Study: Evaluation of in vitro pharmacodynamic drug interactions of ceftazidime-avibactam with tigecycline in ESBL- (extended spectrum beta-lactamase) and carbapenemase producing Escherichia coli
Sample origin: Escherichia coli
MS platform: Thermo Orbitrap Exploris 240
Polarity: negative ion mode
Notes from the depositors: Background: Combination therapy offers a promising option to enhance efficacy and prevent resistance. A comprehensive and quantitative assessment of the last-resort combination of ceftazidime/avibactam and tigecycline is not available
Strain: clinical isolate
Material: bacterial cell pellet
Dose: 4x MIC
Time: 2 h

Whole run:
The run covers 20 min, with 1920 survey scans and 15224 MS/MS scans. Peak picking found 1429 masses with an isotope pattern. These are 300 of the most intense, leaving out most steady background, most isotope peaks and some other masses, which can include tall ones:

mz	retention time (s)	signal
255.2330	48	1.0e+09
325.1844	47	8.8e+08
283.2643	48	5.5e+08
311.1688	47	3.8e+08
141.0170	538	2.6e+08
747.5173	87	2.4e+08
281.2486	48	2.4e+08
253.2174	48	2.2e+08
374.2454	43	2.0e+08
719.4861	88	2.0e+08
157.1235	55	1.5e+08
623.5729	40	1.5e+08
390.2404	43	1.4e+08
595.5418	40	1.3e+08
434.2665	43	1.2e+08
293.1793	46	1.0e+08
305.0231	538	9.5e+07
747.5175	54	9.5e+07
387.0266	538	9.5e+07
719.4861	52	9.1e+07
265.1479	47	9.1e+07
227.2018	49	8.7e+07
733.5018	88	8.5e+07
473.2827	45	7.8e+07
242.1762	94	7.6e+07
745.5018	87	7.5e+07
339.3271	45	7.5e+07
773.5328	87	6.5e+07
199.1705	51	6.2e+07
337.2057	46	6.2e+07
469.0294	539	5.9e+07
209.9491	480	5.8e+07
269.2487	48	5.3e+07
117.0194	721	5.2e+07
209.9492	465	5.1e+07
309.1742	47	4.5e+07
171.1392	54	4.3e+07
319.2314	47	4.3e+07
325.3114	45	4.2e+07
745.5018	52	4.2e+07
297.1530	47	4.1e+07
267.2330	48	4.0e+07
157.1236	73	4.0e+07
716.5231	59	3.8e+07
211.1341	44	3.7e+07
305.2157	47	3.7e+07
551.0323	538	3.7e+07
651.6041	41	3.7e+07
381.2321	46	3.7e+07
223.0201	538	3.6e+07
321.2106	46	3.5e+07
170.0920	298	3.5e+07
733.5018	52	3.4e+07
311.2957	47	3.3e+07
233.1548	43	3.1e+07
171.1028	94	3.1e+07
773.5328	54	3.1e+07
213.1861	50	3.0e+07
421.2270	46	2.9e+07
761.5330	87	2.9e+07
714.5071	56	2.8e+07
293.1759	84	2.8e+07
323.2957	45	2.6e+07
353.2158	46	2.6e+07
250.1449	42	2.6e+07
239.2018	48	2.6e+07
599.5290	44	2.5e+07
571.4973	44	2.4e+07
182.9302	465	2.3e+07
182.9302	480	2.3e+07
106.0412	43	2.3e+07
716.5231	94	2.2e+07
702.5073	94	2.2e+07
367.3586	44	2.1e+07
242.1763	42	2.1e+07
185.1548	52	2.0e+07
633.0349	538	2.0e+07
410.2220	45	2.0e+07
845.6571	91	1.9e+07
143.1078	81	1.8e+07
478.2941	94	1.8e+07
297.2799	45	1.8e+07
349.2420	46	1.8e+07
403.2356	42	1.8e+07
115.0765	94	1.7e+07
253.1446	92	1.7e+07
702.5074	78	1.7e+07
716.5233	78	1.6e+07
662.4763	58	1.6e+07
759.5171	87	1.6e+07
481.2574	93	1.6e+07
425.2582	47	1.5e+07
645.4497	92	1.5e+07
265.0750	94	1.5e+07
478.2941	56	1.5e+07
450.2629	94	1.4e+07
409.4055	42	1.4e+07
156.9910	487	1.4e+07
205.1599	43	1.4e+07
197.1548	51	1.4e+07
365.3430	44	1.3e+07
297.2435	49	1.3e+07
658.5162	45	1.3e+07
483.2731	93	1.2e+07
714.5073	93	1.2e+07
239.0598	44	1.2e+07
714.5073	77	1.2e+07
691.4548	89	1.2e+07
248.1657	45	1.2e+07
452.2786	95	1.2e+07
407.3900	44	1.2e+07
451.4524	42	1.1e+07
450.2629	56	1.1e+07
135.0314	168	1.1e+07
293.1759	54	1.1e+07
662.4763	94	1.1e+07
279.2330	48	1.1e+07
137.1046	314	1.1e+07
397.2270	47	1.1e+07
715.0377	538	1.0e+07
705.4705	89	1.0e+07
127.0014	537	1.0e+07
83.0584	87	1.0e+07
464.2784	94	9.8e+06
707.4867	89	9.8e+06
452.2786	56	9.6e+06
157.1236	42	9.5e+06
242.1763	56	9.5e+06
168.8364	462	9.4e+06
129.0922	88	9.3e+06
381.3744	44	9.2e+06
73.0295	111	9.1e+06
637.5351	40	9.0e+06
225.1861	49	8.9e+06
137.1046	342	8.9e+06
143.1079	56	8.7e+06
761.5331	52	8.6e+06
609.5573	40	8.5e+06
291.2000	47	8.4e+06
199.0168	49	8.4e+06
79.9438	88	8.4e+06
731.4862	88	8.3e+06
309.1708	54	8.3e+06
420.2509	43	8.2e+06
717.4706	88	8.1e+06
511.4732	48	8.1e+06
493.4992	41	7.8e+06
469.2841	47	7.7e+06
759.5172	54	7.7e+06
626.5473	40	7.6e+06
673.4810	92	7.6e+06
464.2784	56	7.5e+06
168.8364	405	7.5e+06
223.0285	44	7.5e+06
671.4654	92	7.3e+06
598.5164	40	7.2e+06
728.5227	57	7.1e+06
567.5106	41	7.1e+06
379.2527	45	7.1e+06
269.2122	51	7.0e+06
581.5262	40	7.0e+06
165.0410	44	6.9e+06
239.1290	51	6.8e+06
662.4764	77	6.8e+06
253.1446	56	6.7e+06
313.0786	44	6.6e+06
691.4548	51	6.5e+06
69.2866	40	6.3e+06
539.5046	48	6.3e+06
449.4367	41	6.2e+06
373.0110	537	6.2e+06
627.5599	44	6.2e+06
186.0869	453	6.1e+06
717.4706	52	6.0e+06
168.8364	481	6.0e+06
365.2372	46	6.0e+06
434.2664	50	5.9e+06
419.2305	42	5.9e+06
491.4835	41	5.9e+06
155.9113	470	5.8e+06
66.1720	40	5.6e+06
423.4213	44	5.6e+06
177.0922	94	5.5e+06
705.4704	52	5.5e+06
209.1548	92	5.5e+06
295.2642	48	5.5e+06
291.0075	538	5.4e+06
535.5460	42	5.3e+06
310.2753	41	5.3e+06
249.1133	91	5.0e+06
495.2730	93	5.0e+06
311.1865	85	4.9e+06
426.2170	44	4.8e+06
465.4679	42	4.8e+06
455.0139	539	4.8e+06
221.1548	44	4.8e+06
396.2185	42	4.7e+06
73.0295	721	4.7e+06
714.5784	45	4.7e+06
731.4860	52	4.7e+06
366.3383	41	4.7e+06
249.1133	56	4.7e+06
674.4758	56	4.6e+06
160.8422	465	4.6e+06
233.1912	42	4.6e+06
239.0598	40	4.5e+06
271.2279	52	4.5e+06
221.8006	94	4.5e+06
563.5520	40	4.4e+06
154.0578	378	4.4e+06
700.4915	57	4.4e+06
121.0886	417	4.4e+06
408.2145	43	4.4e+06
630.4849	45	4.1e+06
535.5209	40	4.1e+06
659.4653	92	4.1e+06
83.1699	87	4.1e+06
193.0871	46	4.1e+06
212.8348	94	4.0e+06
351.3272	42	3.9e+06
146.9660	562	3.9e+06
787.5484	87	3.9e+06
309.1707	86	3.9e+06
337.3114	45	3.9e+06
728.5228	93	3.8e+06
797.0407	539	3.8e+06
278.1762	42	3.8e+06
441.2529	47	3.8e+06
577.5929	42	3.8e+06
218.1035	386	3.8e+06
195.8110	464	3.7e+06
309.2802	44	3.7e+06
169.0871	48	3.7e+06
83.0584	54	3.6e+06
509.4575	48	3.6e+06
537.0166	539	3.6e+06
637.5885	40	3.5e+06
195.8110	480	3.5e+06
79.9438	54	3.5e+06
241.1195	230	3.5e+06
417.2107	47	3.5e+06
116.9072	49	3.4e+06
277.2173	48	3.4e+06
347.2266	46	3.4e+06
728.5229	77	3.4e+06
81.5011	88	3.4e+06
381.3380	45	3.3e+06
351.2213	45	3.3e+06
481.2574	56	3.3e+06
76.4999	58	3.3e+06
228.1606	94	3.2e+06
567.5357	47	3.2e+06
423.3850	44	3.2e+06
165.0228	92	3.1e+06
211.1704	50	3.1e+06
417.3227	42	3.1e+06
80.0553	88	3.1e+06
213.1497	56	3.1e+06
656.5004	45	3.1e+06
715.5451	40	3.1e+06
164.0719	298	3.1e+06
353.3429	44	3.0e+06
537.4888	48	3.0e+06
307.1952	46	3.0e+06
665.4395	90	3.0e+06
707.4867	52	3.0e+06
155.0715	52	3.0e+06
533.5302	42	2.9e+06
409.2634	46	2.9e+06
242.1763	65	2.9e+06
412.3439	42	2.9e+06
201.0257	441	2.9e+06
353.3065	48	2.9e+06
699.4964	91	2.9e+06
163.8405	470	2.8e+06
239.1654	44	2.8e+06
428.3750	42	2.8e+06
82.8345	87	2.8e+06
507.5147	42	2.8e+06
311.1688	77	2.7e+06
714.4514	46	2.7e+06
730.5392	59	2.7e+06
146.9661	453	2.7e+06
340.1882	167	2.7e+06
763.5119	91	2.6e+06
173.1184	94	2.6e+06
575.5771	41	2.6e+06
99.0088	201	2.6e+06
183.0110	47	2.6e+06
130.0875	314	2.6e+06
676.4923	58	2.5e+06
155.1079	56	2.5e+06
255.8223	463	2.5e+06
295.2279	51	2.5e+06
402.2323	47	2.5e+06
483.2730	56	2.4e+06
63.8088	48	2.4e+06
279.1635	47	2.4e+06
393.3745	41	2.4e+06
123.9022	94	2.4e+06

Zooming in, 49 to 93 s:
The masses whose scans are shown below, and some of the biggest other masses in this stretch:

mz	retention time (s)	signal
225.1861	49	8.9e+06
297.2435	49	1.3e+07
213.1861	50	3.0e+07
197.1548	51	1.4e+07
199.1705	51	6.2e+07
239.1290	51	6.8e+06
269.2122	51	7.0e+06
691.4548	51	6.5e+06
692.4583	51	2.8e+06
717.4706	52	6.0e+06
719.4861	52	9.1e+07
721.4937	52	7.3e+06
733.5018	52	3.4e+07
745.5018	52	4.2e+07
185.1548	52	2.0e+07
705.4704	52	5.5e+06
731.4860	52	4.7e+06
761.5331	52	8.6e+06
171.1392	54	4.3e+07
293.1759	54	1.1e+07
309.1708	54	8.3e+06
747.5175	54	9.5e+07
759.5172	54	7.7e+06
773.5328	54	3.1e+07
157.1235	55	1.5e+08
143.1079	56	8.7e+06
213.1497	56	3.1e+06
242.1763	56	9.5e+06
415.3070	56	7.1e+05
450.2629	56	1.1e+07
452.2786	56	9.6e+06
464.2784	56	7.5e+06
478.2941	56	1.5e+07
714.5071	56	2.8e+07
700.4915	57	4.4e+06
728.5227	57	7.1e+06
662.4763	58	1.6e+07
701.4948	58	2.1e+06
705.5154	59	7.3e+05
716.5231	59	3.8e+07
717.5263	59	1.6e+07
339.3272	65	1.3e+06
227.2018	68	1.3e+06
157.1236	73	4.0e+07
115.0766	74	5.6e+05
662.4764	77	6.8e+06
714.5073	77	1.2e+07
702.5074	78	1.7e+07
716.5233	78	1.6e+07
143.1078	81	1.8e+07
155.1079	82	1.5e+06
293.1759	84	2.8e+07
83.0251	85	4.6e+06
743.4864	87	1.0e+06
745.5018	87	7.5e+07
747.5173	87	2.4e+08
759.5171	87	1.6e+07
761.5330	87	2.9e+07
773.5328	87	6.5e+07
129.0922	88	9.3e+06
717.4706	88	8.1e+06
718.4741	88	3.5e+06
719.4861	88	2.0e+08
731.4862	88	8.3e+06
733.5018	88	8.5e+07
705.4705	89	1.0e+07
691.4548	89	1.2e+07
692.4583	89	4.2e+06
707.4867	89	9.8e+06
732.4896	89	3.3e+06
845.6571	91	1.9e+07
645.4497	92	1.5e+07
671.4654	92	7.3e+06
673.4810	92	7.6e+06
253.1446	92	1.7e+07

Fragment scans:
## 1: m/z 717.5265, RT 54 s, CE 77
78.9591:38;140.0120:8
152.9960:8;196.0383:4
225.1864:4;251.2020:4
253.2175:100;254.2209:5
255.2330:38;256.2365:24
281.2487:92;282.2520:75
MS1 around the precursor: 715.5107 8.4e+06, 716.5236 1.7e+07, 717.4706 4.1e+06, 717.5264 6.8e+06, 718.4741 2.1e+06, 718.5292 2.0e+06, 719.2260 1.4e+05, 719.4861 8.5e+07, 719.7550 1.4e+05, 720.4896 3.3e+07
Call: Tentatively the lipid PE 34:1 (C39H76NO8P, [M-H]-). What was isolated is the M+1 isotope of that ion.

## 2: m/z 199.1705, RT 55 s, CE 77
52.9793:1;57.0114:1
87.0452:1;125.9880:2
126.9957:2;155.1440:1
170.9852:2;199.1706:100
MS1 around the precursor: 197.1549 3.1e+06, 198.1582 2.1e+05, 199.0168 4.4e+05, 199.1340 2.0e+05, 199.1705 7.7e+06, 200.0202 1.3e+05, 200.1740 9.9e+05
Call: The ion is C12H23O2-.

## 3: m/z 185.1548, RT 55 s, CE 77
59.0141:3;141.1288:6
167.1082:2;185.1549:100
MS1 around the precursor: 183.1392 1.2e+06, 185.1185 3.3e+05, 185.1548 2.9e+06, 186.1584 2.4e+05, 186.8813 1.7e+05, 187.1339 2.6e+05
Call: Tentatively the lipid FA 11:0 (C11H22O2, [M-H]-).
Annotated peaks:
- 59.0141 = C2H3O2- loss of C9H18
- 141.1288 = C9H17O- loss of C2H4O
- 185.1549 = C11H21O2- precursor

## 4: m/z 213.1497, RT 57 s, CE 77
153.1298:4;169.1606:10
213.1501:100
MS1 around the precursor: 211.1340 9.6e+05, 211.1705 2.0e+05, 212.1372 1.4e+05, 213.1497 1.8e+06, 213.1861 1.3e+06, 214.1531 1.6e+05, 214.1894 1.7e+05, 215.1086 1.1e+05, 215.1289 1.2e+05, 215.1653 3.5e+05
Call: The ion is C12H21O3-. A better scan would help confirm this.
Annotated peaks:
- 169.1606 = C11H21O- loss of CO2
- 213.1501 = C12H21O3- precursor

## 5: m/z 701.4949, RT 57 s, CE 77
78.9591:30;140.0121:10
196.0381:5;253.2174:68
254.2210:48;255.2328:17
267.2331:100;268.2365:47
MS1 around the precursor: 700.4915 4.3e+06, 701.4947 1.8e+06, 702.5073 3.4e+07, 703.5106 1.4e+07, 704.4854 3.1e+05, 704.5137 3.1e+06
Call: Best ion formula, uncertain: C38H71NO8P-.

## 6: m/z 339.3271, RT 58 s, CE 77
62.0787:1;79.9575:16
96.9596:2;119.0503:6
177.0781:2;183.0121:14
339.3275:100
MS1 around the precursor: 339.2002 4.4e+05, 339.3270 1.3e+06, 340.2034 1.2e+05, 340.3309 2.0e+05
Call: Best ion formula, uncertain: C22H43O2-.

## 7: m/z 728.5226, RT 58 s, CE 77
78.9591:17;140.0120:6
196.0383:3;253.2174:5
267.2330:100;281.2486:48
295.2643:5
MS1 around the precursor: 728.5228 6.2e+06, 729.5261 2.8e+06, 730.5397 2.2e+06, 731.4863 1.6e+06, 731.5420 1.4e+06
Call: PE 17:1_18:1, C40H76NO8P, [M-H]-; phosphatidylethanolamine by its class-specific fragments.
Annotated peaks:
- 78.9591 = O3P-
- 140.0120 = C2H7NO4P-
- 253.2174 = C16H29O2-
- 267.2330 = C17H31O2-
- 281.2486 = C18H33O2-
- 295.2643 = C19H35O2-

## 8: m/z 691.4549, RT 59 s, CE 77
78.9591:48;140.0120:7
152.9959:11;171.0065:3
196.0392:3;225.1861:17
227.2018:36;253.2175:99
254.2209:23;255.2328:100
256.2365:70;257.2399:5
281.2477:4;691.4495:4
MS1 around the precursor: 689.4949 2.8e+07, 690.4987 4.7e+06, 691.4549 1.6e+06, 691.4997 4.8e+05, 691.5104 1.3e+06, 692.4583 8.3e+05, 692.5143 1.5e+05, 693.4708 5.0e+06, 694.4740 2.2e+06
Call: C36H68O10P-; most likely C36H69O10P as [M-H]-. No structure assigned.
Annotated peaks:
- 78.9591 = O3P-
- 152.9959 = C3H6O5P-
- 225.1861 = C14H25O2-
- 227.2018 = C14H27O2-
- 253.2175 = C16H29O2-
- 255.2328 = C16H31O2-
- 691.4495 = C36H68O10P- precursor

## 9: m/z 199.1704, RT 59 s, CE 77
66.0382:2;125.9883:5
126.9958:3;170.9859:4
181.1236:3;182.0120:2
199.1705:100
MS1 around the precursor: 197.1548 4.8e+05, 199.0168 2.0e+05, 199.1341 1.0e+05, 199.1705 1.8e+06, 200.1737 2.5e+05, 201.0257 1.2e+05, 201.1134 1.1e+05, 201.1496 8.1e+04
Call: The ion is C12H23O2-.

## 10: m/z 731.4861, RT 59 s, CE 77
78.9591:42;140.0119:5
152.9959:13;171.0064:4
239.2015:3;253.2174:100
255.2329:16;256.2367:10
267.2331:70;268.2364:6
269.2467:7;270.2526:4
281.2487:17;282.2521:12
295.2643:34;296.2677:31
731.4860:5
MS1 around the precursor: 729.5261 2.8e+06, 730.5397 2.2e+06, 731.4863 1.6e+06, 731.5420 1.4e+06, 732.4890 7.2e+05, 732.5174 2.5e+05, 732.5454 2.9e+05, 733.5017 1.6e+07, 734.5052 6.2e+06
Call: The fragments point to phosphatidylglycerol (or its isomer BMP): PG 16:1_17:1, C39H73O10P, [M-H]-.
Annotated peaks:
- 78.9591 = O3P-
- 152.9959 = C3H6O5P-
- 253.2174 = C16H29O2-
- 255.2329 = C16H31O2-
- 267.2331 = C17H31O2-
- 281.2487 = C18H33O2-
- 295.2643 = C19H35O2-
- 731.4860 = C39H72O10P- precursor

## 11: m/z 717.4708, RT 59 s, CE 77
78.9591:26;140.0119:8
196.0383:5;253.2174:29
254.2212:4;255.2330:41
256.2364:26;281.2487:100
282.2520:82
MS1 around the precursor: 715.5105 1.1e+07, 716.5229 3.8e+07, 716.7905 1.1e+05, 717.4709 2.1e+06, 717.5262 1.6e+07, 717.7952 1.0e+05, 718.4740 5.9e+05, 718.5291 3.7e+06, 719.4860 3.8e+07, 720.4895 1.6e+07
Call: C38H70O10P-; most likely C38H71O10P as [M-H]-. No structure assigned.
Annotated peaks:
- 78.9591 = O3P-
- 253.2174 = C16H29O2-
- 255.2330 = C16H31O2-
- 281.2487 = C18H33O2-

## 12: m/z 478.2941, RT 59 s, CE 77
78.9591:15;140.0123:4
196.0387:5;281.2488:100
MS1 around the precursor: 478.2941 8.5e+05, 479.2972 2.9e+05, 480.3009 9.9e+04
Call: Level 3: LPE 18:1 | C23H46NO7P | [M-H]-.
Annotated peaks:
- 78.9591 = O3P-
- 196.0387 = C5H11NO5P-
- 281.2488 = C18H33O2- loss of C5H12NO5P

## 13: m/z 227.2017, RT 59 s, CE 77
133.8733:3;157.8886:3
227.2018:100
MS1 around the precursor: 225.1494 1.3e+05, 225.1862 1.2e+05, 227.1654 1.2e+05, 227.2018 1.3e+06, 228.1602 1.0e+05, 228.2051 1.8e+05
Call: The ion is C14H27O2-. A better scan would help confirm this.

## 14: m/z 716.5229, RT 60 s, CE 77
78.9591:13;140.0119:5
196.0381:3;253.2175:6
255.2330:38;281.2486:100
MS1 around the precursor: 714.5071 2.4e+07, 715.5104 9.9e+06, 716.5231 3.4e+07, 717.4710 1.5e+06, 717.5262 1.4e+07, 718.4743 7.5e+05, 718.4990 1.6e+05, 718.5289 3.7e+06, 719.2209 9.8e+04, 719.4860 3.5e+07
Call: PE 16:0_18:1, C39H76NO8P, [M-H]-; phosphatidylethanolamine by its class-specific fragments. Double-bond positions are not determined.
Annotated peaks:
- 78.9591 = O3P-
- 140.0119 = C2H7NO4P-
- 253.2175 = C16H29O2-
- 255.2330 = C16H31O2-
- 281.2486 = C18H33O2-

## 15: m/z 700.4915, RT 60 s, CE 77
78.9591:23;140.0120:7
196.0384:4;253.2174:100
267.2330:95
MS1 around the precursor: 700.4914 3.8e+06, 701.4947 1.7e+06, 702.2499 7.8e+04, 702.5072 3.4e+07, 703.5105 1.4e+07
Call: phosphatidylethanolamine; PE 16:1_17:1; C38H72NO8P; [M-H]-. Chain lengths come from the fragments; sn-positions and double-bond positions are open.
Annotated peaks:
- 78.9591 = O3P-
- 140.0120 = C2H7NO4P-
- 253.2174 = C16H29O2-
- 267.2330 = C17H31O2-

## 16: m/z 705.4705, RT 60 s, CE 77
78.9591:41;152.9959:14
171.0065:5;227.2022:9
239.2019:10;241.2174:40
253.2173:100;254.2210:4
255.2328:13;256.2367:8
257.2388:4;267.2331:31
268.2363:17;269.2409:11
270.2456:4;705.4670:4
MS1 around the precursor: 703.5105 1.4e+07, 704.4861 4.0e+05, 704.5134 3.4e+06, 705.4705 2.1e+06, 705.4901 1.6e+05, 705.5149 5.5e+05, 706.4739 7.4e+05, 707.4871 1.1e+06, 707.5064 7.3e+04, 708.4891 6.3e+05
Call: [M-H]- of PG 15:0_16:1, C37H71O10P (rule-based lipid annotation).
Annotated peaks:
- 78.9591 = O3P-
- 152.9959 = C3H6O5P-
- 171.0065 = C3H8O6P-
- 227.2022 = C14H27O2-
- 239.2019 = C15H27O2-
- 241.2174 = C15H29O2-
- 253.2173 = C16H29O2-
- 255.2328 = C16H31O2-
- 267.2331 = C17H31O2-
- 705.4670 = C37H70O10P- precursor

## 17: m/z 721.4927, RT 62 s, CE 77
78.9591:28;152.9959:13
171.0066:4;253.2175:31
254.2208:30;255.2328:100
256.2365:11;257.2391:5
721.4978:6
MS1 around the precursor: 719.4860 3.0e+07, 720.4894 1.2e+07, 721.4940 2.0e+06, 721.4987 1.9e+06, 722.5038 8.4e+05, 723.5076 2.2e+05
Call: Best ion formula, uncertain: C38H72O10P-.

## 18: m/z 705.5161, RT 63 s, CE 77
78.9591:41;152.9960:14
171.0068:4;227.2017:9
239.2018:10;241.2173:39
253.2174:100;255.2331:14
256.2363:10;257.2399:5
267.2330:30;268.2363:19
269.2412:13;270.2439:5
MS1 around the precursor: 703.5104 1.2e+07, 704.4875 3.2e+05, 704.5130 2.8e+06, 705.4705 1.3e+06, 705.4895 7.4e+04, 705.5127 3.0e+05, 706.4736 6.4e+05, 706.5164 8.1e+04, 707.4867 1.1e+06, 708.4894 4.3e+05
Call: Candidate ion formulas, none certain: C37H74N2O8P- 0.15. The spectrum may be mixed.

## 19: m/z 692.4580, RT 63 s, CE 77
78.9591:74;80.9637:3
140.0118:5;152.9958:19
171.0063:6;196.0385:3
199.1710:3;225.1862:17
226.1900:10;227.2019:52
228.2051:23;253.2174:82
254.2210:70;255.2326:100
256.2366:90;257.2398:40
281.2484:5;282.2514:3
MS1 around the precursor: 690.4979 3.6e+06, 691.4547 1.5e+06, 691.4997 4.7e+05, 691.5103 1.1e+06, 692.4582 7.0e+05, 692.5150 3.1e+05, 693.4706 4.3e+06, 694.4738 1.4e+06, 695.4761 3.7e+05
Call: Best ion formula, uncertain: C36H68O10P-.

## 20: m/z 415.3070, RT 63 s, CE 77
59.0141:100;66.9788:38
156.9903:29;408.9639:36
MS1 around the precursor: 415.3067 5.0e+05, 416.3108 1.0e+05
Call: Best ion formula, uncertain: C23H43O6-. Some main peaks are unassigned, so the spectrum may be mixed.

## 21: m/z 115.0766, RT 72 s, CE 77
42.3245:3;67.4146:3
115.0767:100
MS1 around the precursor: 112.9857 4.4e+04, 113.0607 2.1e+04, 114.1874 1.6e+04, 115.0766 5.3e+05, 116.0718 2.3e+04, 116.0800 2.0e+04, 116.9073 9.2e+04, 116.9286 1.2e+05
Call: The ion is C6H11O2-. A better scan would help confirm this.

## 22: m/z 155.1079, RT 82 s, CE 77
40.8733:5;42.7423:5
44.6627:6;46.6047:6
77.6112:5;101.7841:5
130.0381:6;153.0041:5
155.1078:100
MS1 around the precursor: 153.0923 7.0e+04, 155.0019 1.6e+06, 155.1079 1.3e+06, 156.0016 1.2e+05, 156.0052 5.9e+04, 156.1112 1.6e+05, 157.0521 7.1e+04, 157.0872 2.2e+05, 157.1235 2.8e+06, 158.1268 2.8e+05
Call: The ion is C9H15O2-. A better scan would help confirm this. The spectrum may be mixed.

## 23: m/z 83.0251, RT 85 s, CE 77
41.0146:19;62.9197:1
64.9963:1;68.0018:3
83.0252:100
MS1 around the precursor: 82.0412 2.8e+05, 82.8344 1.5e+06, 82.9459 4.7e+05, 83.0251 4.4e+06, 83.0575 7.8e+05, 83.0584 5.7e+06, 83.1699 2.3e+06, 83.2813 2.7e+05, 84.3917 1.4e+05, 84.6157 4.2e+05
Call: C3H3N2O-; most likely C3H4N2O as [M-H]-. No structure assigned. The spectrum may be mixed.
Annotated peaks:
- 68.0018 = C2N2O-•
- 83.0252 = C3H3N2O- precursor

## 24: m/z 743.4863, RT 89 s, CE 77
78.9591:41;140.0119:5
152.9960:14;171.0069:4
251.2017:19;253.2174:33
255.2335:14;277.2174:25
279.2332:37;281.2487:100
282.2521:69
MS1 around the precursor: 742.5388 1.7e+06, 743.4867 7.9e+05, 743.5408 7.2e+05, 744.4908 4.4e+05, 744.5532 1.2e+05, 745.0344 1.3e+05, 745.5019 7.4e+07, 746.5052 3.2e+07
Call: Lipid: PG 34:3 (C40H73O10P, [M-H]-).
Annotated peaks:
- 78.9591 = O3P-
- 152.9960 = C3H6O5P-
- 251.2017 = C16H27O2-
- 253.2174 = C16H29O2-
- 255.2335 = C16H31O2-
- 277.2174 = C18H29O2-
- 279.2332 = C18H31O2-
- 281.2487 = C18H33O2-

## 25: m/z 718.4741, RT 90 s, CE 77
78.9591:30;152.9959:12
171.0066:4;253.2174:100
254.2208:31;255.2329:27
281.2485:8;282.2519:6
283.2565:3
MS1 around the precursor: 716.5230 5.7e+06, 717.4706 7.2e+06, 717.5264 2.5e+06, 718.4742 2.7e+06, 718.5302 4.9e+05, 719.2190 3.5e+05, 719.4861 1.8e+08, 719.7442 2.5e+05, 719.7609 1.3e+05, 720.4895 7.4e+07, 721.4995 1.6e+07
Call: The ion is C38H70O10P-. What was isolated is the M+1 isotope of that ion.

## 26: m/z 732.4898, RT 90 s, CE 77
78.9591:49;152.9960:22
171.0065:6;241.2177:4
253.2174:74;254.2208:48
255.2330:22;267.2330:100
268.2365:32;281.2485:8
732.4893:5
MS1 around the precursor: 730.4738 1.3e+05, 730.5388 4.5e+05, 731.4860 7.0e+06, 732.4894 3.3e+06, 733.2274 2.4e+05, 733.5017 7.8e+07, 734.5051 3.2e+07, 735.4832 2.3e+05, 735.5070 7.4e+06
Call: Best ion formula, uncertain: C39H72O10P-.

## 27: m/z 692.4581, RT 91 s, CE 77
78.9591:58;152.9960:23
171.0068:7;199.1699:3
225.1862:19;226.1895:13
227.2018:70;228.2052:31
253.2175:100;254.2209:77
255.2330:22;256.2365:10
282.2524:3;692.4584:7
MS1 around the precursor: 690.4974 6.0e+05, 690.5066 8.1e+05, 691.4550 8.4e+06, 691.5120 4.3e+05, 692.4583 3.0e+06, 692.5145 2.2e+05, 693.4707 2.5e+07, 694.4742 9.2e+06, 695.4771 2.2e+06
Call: The ion is C36H68O10P-. What was isolated is the M+1 isotope of that ion.

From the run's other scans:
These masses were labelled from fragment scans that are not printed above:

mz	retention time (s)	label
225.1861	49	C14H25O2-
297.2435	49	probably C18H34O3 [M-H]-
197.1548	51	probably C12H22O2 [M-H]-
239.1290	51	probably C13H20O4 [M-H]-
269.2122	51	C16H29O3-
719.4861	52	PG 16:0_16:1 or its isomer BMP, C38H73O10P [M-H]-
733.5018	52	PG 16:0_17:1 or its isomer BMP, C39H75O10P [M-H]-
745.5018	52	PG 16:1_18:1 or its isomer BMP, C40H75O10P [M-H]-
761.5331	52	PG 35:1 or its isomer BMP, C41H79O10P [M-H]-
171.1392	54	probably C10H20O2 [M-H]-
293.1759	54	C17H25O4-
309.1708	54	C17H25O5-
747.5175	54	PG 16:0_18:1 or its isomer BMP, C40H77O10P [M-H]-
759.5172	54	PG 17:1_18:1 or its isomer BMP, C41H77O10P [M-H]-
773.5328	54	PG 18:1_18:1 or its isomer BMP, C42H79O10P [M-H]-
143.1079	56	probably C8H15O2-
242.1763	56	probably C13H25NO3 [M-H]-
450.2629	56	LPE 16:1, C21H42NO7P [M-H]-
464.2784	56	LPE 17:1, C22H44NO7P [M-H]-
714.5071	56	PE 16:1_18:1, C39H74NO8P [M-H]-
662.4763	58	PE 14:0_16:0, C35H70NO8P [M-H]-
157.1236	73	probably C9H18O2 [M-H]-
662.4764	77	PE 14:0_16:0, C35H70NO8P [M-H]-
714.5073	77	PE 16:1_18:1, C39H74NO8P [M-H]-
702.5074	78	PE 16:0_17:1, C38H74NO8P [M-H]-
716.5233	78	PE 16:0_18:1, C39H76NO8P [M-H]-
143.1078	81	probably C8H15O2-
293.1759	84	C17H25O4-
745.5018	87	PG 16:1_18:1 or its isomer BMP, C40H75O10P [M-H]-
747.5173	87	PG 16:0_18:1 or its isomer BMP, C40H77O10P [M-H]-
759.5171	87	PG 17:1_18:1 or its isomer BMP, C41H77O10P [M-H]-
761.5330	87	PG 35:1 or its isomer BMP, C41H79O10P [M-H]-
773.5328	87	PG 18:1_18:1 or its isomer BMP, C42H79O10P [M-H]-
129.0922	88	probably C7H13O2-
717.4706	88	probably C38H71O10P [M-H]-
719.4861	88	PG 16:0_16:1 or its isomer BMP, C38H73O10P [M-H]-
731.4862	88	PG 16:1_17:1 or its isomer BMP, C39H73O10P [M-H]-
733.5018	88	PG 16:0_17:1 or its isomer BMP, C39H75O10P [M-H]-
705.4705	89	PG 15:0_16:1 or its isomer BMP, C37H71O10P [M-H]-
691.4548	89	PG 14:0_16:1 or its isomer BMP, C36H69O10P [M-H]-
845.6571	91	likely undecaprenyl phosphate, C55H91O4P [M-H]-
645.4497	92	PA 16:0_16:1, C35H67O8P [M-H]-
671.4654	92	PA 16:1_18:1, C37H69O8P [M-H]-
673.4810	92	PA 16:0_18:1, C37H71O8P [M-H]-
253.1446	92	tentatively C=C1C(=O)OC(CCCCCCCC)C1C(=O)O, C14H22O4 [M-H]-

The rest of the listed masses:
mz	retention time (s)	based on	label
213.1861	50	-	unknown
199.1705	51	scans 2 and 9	probably C12H23O2-
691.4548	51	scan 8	probably C36H69O10P [M-H]-
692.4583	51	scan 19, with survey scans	probably an isotope peak of 691.4548
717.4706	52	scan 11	probably C38H71O10P [M-H]-
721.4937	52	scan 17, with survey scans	probably an isotope peak of 719.4861
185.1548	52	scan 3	tentatively FA 11:0, C11H22O2 [M-H]-
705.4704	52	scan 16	PG 15:0_16:1 or its isomer BMP, C37H71O10P [M-H]-
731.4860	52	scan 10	PG 16:1_17:1 or its isomer BMP, C39H73O10P [M-H]-
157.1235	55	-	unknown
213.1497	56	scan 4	probably C12H21O3-
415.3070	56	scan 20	tentatively C23H43O6- (the spectrum may be mixed)
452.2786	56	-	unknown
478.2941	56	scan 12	LPE 18:1, C23H46NO7P [M-H]-
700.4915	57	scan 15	PE 16:1_17:1, C38H72NO8P [M-H]-
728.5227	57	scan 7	PE 17:1_18:1, C40H76NO8P [M-H]-
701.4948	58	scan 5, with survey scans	probably an isotope peak of 700.4915
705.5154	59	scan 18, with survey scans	probably an isotope peak of 702.5072
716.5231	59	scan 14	PE 16:0_18:1, C39H76NO8P [M-H]-
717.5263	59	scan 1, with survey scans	probably an isotope peak of 716.5231
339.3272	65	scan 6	tentatively C22H43O2-
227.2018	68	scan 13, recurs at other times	probably C14H27O2- (perhaps background, or a peak's tail)
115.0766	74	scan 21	probably C6H11O2-
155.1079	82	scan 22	probably C9H15O2- (the spectrum may be mixed)
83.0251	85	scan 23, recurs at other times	probably C3H4N2O [M-H]- (the spectrum may be mixed) (perhaps background, or a peak's tail)
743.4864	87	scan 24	PG 34:3 or its isomer BMP, C40H73O10P [M-H]-
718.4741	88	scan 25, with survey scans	probably an isotope peak of 717.4706
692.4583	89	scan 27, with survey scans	probably an isotope peak of 691.4548
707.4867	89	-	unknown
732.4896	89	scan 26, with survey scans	probably an isotope peak of 731.4862